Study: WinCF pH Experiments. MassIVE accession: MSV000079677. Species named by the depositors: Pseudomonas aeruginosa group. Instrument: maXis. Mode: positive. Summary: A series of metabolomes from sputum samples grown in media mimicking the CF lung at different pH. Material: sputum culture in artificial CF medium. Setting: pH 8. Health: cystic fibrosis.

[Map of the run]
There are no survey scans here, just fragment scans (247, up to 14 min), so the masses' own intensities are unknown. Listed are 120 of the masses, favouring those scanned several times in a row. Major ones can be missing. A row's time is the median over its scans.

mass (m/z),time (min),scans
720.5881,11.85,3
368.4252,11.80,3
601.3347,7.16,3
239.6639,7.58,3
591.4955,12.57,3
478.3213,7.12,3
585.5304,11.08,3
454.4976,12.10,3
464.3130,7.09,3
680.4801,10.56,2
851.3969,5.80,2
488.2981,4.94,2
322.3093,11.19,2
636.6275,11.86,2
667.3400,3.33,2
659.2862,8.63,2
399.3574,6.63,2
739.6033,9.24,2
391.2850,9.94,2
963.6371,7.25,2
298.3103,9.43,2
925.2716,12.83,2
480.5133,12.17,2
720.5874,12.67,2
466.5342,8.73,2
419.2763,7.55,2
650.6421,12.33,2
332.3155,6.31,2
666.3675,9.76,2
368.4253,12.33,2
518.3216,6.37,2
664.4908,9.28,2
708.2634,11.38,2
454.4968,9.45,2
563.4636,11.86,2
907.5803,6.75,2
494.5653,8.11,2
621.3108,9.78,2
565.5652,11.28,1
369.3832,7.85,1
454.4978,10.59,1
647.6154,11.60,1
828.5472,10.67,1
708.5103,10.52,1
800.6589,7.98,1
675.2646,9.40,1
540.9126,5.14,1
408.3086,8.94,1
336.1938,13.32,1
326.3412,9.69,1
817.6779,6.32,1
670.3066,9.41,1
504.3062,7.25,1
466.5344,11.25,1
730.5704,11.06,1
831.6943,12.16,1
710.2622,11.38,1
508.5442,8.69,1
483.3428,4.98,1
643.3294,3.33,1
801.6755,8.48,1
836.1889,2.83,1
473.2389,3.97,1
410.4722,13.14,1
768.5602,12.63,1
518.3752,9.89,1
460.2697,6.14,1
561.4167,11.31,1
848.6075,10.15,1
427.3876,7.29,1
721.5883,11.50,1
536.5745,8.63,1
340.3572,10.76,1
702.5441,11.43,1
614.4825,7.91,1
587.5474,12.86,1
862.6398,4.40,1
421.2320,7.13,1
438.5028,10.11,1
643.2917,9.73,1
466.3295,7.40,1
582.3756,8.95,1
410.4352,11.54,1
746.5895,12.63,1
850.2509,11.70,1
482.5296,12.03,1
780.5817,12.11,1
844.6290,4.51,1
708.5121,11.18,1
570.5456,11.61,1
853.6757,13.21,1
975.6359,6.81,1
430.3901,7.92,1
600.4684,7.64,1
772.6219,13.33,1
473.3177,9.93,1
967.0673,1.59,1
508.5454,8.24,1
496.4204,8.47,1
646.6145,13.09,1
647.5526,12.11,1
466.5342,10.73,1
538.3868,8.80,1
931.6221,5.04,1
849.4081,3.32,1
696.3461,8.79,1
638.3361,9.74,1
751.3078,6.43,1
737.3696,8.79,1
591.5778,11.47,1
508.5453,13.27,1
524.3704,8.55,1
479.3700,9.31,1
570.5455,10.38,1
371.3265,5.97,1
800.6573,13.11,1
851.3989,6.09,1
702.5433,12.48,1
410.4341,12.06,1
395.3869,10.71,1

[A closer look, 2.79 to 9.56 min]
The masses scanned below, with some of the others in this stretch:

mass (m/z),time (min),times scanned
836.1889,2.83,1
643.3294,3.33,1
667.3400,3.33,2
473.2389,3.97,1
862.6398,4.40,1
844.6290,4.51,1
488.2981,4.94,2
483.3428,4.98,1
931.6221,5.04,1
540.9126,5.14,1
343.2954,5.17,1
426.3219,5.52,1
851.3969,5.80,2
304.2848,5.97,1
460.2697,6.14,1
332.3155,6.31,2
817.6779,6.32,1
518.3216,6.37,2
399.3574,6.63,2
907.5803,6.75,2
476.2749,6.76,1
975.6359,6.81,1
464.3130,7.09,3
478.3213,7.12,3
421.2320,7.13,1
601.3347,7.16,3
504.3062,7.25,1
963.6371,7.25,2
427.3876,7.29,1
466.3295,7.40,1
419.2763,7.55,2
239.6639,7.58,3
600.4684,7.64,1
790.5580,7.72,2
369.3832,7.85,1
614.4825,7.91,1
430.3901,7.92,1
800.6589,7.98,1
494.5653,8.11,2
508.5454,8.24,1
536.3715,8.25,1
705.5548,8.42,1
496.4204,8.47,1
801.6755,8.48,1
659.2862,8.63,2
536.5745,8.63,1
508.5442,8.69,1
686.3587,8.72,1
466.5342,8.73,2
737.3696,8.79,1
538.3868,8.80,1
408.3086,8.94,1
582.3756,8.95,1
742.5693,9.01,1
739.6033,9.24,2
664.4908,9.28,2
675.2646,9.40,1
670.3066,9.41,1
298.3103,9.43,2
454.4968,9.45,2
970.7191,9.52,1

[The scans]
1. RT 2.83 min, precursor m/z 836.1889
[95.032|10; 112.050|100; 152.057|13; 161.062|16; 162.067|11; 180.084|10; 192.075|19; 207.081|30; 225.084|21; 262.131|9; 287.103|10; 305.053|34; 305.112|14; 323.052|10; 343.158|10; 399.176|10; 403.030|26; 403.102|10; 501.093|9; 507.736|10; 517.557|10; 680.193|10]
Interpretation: Best ion formula, uncertain: C29H40N7O18P2+.
Fragment ions: 152.057 C5H6N5O+; 112.050 C4H6N3O+
Chance of each structure for C29H39N7O18P2 [M+H]+: Cc1cn(C2CC(OP(=O)(O)OCC3OC(n4cc(C)c(=O)[nH]c4=O)CC3OP(=O)(O)OCC3OC(n4ccc(N)nc4=O)CC3O)C(CO)O2)c(=O)[nH]c1=O: 38%; Cc1cn(C2CC(O)C(COP(=O)(O)OC3CC(n4ccc(N)nc4=O)OC3COP(=O)(O)OC3CC(n4cc(C)c(=O)[nH]c4=O)OC3CO)O2)c(=O)[nH]c1=O: 13%; other: 49%

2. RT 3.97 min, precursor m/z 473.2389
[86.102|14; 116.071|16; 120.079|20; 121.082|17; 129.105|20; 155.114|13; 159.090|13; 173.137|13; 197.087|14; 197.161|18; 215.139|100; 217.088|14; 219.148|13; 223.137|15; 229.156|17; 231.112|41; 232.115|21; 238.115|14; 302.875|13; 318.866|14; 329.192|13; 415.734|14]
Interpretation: Likely formula C24H32N4O6 ([M+H]+, ion C24H33N4O6+). This scan alone may not settle the call.
Fragment ions: 329.192 C15H27N3O5+•; 231.112 C13H15N2O2+; 229.156 C11H21N2O3+; 219.148 C13H19N2O+; 217.088 C16H11N+•; 215.139 C10H19N2O3+; 197.087 C4H13N4O5+; 116.071 C5H10NO2+

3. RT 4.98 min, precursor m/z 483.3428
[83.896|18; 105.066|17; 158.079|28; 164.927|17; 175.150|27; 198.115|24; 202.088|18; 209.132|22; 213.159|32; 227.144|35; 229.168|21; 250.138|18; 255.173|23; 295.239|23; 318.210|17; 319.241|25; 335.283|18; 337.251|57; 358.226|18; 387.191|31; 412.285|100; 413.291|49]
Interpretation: Tentatively glycocholic acid, CC(CCC(=O)NCC(=O)O)C1CCC2C3C(O)CC4CC(O)CCC4(C)C3CC(O)C12C (C26H43NO6, [M+NH4]+). Likely class: Steroids and steroid derivatives.
Fragment ions: 412.285 C26H38NO3+; 337.251 C24H33O+; 335.283 C21H37NO2+•; 319.241 C24H31+; 295.239 C17H31N2O2+; 255.173 C18H23O+; 229.168 C15H21N2+; 227.144 C16H19O+; 213.159 C11H21N2O2+; 209.132 C16H17+; 198.115 C13H14N2+•; 105.066 C3H9N2O2+
Chance of each structure for C26H43NO6 [M+NH4]+: glycocholic acid, CC(CCC(=O)NCC(=O)O)C1CCC2C3C(O)CC4CC(O)CCC4(C)C3CC(O)C12C: 52%; CC(CCC(=O)NCC(=O)O)C1CCC2C3(O)CCC4CC(O)CCC4(C)C3CC(O)C12C: 7%; CC(CCC(=O)NCC(=O)O)C1CCC2C3CC(O)C4CC(O)CCC4(C)C3CC(O)C12C: 4%; other: 37%

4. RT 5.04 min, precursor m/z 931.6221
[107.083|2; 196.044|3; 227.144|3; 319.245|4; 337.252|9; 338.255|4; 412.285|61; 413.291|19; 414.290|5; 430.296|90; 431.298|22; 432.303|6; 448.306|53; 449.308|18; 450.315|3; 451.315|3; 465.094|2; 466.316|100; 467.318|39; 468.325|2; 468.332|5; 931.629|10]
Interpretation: Comes out with scan 3, and together they fit one molecule, C26H43NO6, as [M+NH4]+ there and [2M+H]+ here. So this ion is probably C52H87N2O12+.
Fragment ions: 931.629 C52H87N2O12+ (precursor); 468.332 C26H46NO6+; 466.316 C26H44NO6+; 448.306 C26H42NO5+; 430.296 C26H40NO4+; 412.285 C26H38NO3+; 337.252 C24H33O+

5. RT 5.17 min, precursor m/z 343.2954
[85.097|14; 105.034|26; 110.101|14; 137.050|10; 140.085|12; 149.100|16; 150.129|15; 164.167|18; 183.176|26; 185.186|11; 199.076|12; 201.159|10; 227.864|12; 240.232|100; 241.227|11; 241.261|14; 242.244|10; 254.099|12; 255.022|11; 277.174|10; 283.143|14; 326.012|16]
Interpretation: Ion formula C19H39N2O3+; adduct and structure open.

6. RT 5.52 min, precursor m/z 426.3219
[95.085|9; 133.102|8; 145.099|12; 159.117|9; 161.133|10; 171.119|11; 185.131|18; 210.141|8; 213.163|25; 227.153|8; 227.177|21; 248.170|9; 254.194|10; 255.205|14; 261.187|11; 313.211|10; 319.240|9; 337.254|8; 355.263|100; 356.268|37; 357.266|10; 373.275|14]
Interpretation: cholic acid, CC(CCC(=O)O)C1CCC2C3C(O)CC4CC(O)CCC4(C)C3CC(O)C12C or a close isomer (C24H40O5, [M+NH4]+). Likely class: Steroids and steroid derivatives.
Fragment ions: 373.275 C24H37O3+; 355.263 C24H35O2+; 337.254 C24H33O+; 213.163 C16H21+; 185.131 C14H17+; 161.133 C12H17+; 159.117 C12H15+; 133.102 C10H13+; 95.085 C7H11+
Chance of each structure for C24H40O5 [M+NH4]+: cholic acid, CC(CCC(=O)O)C1CCC2C3C(O)CC4CC(O)CCC4(C)C3CC(O)C12C: 44%; CC(CCC(=O)O)C1C(O)CC2C3C(O)CC4CCCCC4(C)C3CC(O)C21C: 7%; 1,3,12-Trihydroxycholan-24-oic acid, CC(CCC(=O)O)C1CCC2C3CCC4CC(O)CC(O)C4(C)C3CC(O)C12C: 6%; avicholic acid, CC(CCC(=O)O)C1C(O)CC2C3C(O)CC4CC(O)CCC4(C)C3CCC21C: 5%; Cygnocholic acid, CC(CCC(=O)O)C1CC(O)C2C3C(O)CC4CC(O)CCC4(C)C3CCC12C: 5%; other: 33%

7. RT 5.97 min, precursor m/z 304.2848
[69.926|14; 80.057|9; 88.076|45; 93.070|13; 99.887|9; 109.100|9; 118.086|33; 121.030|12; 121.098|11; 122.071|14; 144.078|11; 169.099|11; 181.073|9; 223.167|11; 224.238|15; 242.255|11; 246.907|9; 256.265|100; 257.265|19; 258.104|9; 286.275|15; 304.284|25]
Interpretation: Ion formula C17H38NO3+; adduct and structure open.
Fragment ions: 304.284 C17H38NO3+ (precursor); 286.275 C17H36NO2+; 256.265 C16H34NO+; 224.238 C15H30N+; 118.086 C5H12NO2+; 109.100 C8H13+; 93.070 C7H9+; 88.076 C4H10NO+

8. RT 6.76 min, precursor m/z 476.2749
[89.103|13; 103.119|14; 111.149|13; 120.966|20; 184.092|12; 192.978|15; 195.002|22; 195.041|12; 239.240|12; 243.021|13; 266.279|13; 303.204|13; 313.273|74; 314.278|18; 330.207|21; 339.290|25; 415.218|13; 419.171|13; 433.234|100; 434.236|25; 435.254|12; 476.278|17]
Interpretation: Tentatively the lipid LPE 16:0 (C21H44NO7P, [M+Na]+).

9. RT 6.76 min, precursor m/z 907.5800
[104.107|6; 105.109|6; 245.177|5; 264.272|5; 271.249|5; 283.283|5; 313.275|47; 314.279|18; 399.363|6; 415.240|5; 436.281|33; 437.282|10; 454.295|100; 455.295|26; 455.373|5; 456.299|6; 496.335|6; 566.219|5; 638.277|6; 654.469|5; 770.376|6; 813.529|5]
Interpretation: Elutes with scan 8, and the two masses fit one molecule, C21H44NO7P, as [M+Na]+ there and [2M+H]+ here. The ion is then C42H89N2O14P2+.
Fragment ions: 813.529 C37H83O14P2+; 654.469 C33H69NO9P+; 399.363 C28H47O+; 104.107 C5H14NO+

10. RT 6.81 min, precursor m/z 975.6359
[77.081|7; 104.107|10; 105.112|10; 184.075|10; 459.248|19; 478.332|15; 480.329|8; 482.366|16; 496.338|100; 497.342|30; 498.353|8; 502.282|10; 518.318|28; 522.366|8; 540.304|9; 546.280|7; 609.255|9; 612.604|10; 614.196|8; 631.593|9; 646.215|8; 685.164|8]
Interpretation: By mass alone: 105.112 C3H13N4+, 104.107 C5H14NO+. No confident formula. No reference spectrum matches.

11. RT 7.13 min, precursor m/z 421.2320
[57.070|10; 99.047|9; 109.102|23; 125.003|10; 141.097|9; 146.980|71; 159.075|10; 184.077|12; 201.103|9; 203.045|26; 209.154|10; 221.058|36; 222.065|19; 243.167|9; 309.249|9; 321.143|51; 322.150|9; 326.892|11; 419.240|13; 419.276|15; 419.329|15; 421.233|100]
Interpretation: By mass alone: 109.102 C8H13+, 57.070 C4H9+. No confident formula. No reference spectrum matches.

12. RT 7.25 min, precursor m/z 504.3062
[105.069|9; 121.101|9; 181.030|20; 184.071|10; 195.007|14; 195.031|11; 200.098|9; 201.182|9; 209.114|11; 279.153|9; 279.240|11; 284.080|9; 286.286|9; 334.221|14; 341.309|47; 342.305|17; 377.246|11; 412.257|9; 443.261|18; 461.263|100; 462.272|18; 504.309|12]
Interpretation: Ion formula C23H48NNaO7P+; adduct and structure open. Likely class: Glycerophospholipids.
Fragment ions: 504.309 C23H48NNaO7P+ (precursor); 461.263 C21H43NaO7P+; 412.257 C20H40NNaO4P+; 377.246 C19H38O5P+; 209.114 C10H18NaO3+; 121.101 C9H13+

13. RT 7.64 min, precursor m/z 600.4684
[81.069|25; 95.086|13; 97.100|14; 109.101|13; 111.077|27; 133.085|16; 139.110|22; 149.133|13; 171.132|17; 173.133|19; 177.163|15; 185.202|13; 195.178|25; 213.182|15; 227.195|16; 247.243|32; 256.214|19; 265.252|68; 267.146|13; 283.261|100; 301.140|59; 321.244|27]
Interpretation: Ion formula C30H66NO10+; adduct and structure open. This scan alone may not settle the call.

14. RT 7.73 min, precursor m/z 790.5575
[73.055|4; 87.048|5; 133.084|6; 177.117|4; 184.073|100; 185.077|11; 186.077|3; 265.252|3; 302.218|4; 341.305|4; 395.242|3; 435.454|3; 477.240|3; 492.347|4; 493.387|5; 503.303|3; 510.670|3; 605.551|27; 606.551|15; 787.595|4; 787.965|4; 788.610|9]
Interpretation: Likely formula C42H80NO10P ([M+H]+, ion C42H81NO10P+). Likely class: Glycerophospholipids.
Fragment ions: 605.551 C39H73O4+; 493.387 C30H53O5+; 492.347 C25H51NO6P+

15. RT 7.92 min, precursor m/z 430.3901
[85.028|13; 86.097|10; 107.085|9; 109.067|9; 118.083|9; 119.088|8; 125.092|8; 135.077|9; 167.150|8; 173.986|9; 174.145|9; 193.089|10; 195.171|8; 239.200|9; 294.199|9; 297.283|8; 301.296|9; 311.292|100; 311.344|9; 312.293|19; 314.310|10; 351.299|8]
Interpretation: Best ion formula, uncertain: C25H52NO4+. This scan alone may not settle the call.

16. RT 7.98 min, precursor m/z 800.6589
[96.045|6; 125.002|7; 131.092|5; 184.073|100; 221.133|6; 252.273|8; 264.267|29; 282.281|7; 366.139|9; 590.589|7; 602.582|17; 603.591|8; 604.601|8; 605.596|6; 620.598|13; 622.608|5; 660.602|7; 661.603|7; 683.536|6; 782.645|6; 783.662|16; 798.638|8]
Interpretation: Neutral losses: C6H12O6 to 620.598. By mass alone: 96.045 C5H6NO+. No confident formula. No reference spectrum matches.

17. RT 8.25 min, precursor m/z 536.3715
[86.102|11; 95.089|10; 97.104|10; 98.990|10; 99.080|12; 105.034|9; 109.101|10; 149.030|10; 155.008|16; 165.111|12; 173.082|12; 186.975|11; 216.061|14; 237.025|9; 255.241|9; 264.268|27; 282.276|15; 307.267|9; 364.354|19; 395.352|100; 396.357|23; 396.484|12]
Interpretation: Ion formula C27H55NO7P+; adduct and structure open. Likely class: Glycerophospholipids.
Fragment ions: 395.352 C25H47O3+; 264.268 C18H34N+; 173.082 C11H11NO+•; 165.111 C7H17O4+; 109.101 C8H13+; 105.034 C7H5O+; 99.080 C6H11O+

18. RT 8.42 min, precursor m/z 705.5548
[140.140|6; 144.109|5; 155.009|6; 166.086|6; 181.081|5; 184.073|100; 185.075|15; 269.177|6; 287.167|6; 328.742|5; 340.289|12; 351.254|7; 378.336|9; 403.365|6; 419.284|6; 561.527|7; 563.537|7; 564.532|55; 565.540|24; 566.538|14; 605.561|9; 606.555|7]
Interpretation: Best ion formula, uncertain: C38H78N2O7P+.
Fragment ions: 606.555 C35H77NO4P+; 564.532 C36H70NO3+; 563.537 C37H71O3+; 378.336 C24H44NO2+; 166.086 C9H12NO2+

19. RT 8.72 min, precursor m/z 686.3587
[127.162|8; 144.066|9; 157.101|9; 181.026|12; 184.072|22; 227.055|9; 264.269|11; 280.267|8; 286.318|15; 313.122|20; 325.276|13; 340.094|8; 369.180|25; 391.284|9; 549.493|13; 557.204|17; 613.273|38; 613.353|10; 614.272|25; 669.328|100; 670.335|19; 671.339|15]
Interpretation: By mass alone: 157.101 C12H13+, 144.066 C6H10NO3+. No confident formula. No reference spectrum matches.

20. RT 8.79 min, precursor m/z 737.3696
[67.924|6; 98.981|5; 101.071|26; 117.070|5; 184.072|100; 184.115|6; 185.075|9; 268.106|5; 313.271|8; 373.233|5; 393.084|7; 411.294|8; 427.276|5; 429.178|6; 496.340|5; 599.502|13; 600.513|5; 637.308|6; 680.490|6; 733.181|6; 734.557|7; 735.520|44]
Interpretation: By mass alone: 117.070 C9H9+, 101.071 C4H9N2O+. No confident formula. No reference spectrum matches.

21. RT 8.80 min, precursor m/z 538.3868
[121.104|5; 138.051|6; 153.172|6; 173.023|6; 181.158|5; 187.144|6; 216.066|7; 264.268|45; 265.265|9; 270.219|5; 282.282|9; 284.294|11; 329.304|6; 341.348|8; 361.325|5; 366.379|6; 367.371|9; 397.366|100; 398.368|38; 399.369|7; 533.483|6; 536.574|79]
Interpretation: LPE 22:0, C27H56NO7P, [M+H]+; lysophosphatidylethanolamine by its class-specific fragments.
Fragment ions: 397.366 C25H49O3+; 329.304 C20H41O3+; 284.294 C18H38NO+; 264.268 C18H34N+; 181.158 C12H21O+

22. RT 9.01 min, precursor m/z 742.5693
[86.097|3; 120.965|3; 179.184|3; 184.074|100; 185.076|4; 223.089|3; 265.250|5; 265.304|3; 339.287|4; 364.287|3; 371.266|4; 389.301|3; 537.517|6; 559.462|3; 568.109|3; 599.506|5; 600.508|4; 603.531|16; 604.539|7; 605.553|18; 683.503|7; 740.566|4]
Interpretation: Best ion formula, uncertain: C42H81NO7P+. This scan alone may not settle the call.
Fragment ions: 683.503 C39H72O7P+; 605.553 C39H73O4+; 604.539 C35H75NO4P+; 603.531 C39H71O4+; 599.506 C39H67O4+

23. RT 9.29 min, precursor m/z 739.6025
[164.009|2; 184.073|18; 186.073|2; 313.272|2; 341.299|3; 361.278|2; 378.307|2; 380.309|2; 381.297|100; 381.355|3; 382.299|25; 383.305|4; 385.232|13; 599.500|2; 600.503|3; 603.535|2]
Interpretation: Ion formula C42H84NaO8+; adduct and structure open.

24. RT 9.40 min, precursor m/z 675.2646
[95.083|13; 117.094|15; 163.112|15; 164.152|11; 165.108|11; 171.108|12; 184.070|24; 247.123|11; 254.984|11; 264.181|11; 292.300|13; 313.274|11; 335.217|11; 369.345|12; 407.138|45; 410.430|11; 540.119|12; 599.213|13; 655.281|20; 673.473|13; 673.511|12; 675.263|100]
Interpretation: By mass alone: 163.112 C11H15O+. No confident formula. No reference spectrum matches.

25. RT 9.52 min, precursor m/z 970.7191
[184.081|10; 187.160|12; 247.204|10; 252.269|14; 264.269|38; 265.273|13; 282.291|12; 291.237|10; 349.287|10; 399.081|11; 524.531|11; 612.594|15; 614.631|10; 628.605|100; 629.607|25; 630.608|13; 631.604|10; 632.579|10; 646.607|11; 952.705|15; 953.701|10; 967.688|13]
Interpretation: Likely formula C54H99NO13 ([M+H]+, ion C54H100NO13+). Likely class: Sphingolipids.
Fragment ions: 952.705 C54H98NO12+; 632.579 C37H78NO6+; 631.604 C42H79O3+; 628.605 C42H78NO2+; 612.594 C38H78NO4+; 349.287 C26H37+; 264.269 C18H34N+; 252.269 C17H34N+; 247.204 C17H27O+

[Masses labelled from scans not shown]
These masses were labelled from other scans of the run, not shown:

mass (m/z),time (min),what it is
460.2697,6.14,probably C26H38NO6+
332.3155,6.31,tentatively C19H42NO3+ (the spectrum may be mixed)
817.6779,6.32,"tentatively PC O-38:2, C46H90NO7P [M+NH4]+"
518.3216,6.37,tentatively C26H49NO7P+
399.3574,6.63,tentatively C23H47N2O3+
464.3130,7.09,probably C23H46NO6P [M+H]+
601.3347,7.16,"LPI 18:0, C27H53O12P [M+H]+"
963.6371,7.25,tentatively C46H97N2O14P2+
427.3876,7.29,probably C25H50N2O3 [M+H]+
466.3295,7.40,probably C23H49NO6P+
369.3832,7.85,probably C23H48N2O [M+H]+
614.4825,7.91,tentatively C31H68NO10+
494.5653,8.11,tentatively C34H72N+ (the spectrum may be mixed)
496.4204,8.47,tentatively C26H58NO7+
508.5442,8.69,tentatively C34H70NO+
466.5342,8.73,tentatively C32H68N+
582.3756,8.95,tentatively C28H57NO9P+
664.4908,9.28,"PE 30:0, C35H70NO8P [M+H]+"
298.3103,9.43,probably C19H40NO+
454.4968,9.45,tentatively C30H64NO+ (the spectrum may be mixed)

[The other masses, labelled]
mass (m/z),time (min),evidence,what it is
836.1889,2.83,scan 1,tentatively C29H40N7O18P2+
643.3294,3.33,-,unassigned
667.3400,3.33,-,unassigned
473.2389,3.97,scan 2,probably C24H32N4O6 [M+H]+
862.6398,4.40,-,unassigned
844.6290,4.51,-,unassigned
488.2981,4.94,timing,probably [M+Na]+ of the molecule that gives 483.3428 (tentatively glycocholic acid)
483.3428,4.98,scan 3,"tentatively glycocholic acid, C26H43NO6 [M+NH4]+"
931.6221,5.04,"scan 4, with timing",probably [2M+H]+ of the molecule that gives 483.3428 (tentatively glycocholic acid)
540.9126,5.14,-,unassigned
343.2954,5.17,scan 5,probably C19H39N2O3+
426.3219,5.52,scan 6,"cholic acid or an isomer, C24H40O5 [M+NH4]+"
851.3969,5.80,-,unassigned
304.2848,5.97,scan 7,C17H38NO3+
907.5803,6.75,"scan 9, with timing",probably [2M+H]+ of the molecule that gives 476.2749 (tentatively LPE 16:0)
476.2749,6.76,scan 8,"tentatively LPE 16:0, C21H44NO7P [M+Na]+"
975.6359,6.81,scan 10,unassigned
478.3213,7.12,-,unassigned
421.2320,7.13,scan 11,unassigned
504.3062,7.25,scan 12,C23H48NNaO7P+
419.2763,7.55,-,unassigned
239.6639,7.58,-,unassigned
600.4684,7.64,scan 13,probably C30H66NO10+
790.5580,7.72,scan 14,probably C42H80NO10P [M+H]+
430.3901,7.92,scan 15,tentatively C25H52NO4+
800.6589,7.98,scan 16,unassigned
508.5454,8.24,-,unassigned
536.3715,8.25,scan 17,C27H55NO7P+
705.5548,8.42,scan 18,tentatively C38H78N2O7P+
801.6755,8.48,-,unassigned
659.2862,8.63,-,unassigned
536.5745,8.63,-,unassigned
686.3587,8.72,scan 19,unassigned
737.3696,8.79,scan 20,unassigned
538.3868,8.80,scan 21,"LPE 22:0, C27H56NO7P [M+H]+"
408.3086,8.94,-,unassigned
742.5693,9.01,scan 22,tentatively C42H81NO7P+
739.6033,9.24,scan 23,C42H84NaO8+
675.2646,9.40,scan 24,unassigned
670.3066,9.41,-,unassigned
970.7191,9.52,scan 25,probably C54H99NO13 [M+H]+

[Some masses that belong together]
- At 4.98 min, 3 masses probably come from one molecule, tentatively glycocholic acid (C26H43NO6): 483.3428 [M+NH4]+, 488.2981 [M+Na]+ and 931.6221 [2M+H]+.
- At 6.76 min, 2 masses probably come from one molecule, tentatively LPE 16:0 (C21H44NO7P): 476.2749 [M+Na]+ and 907.5803 [2M+H]+.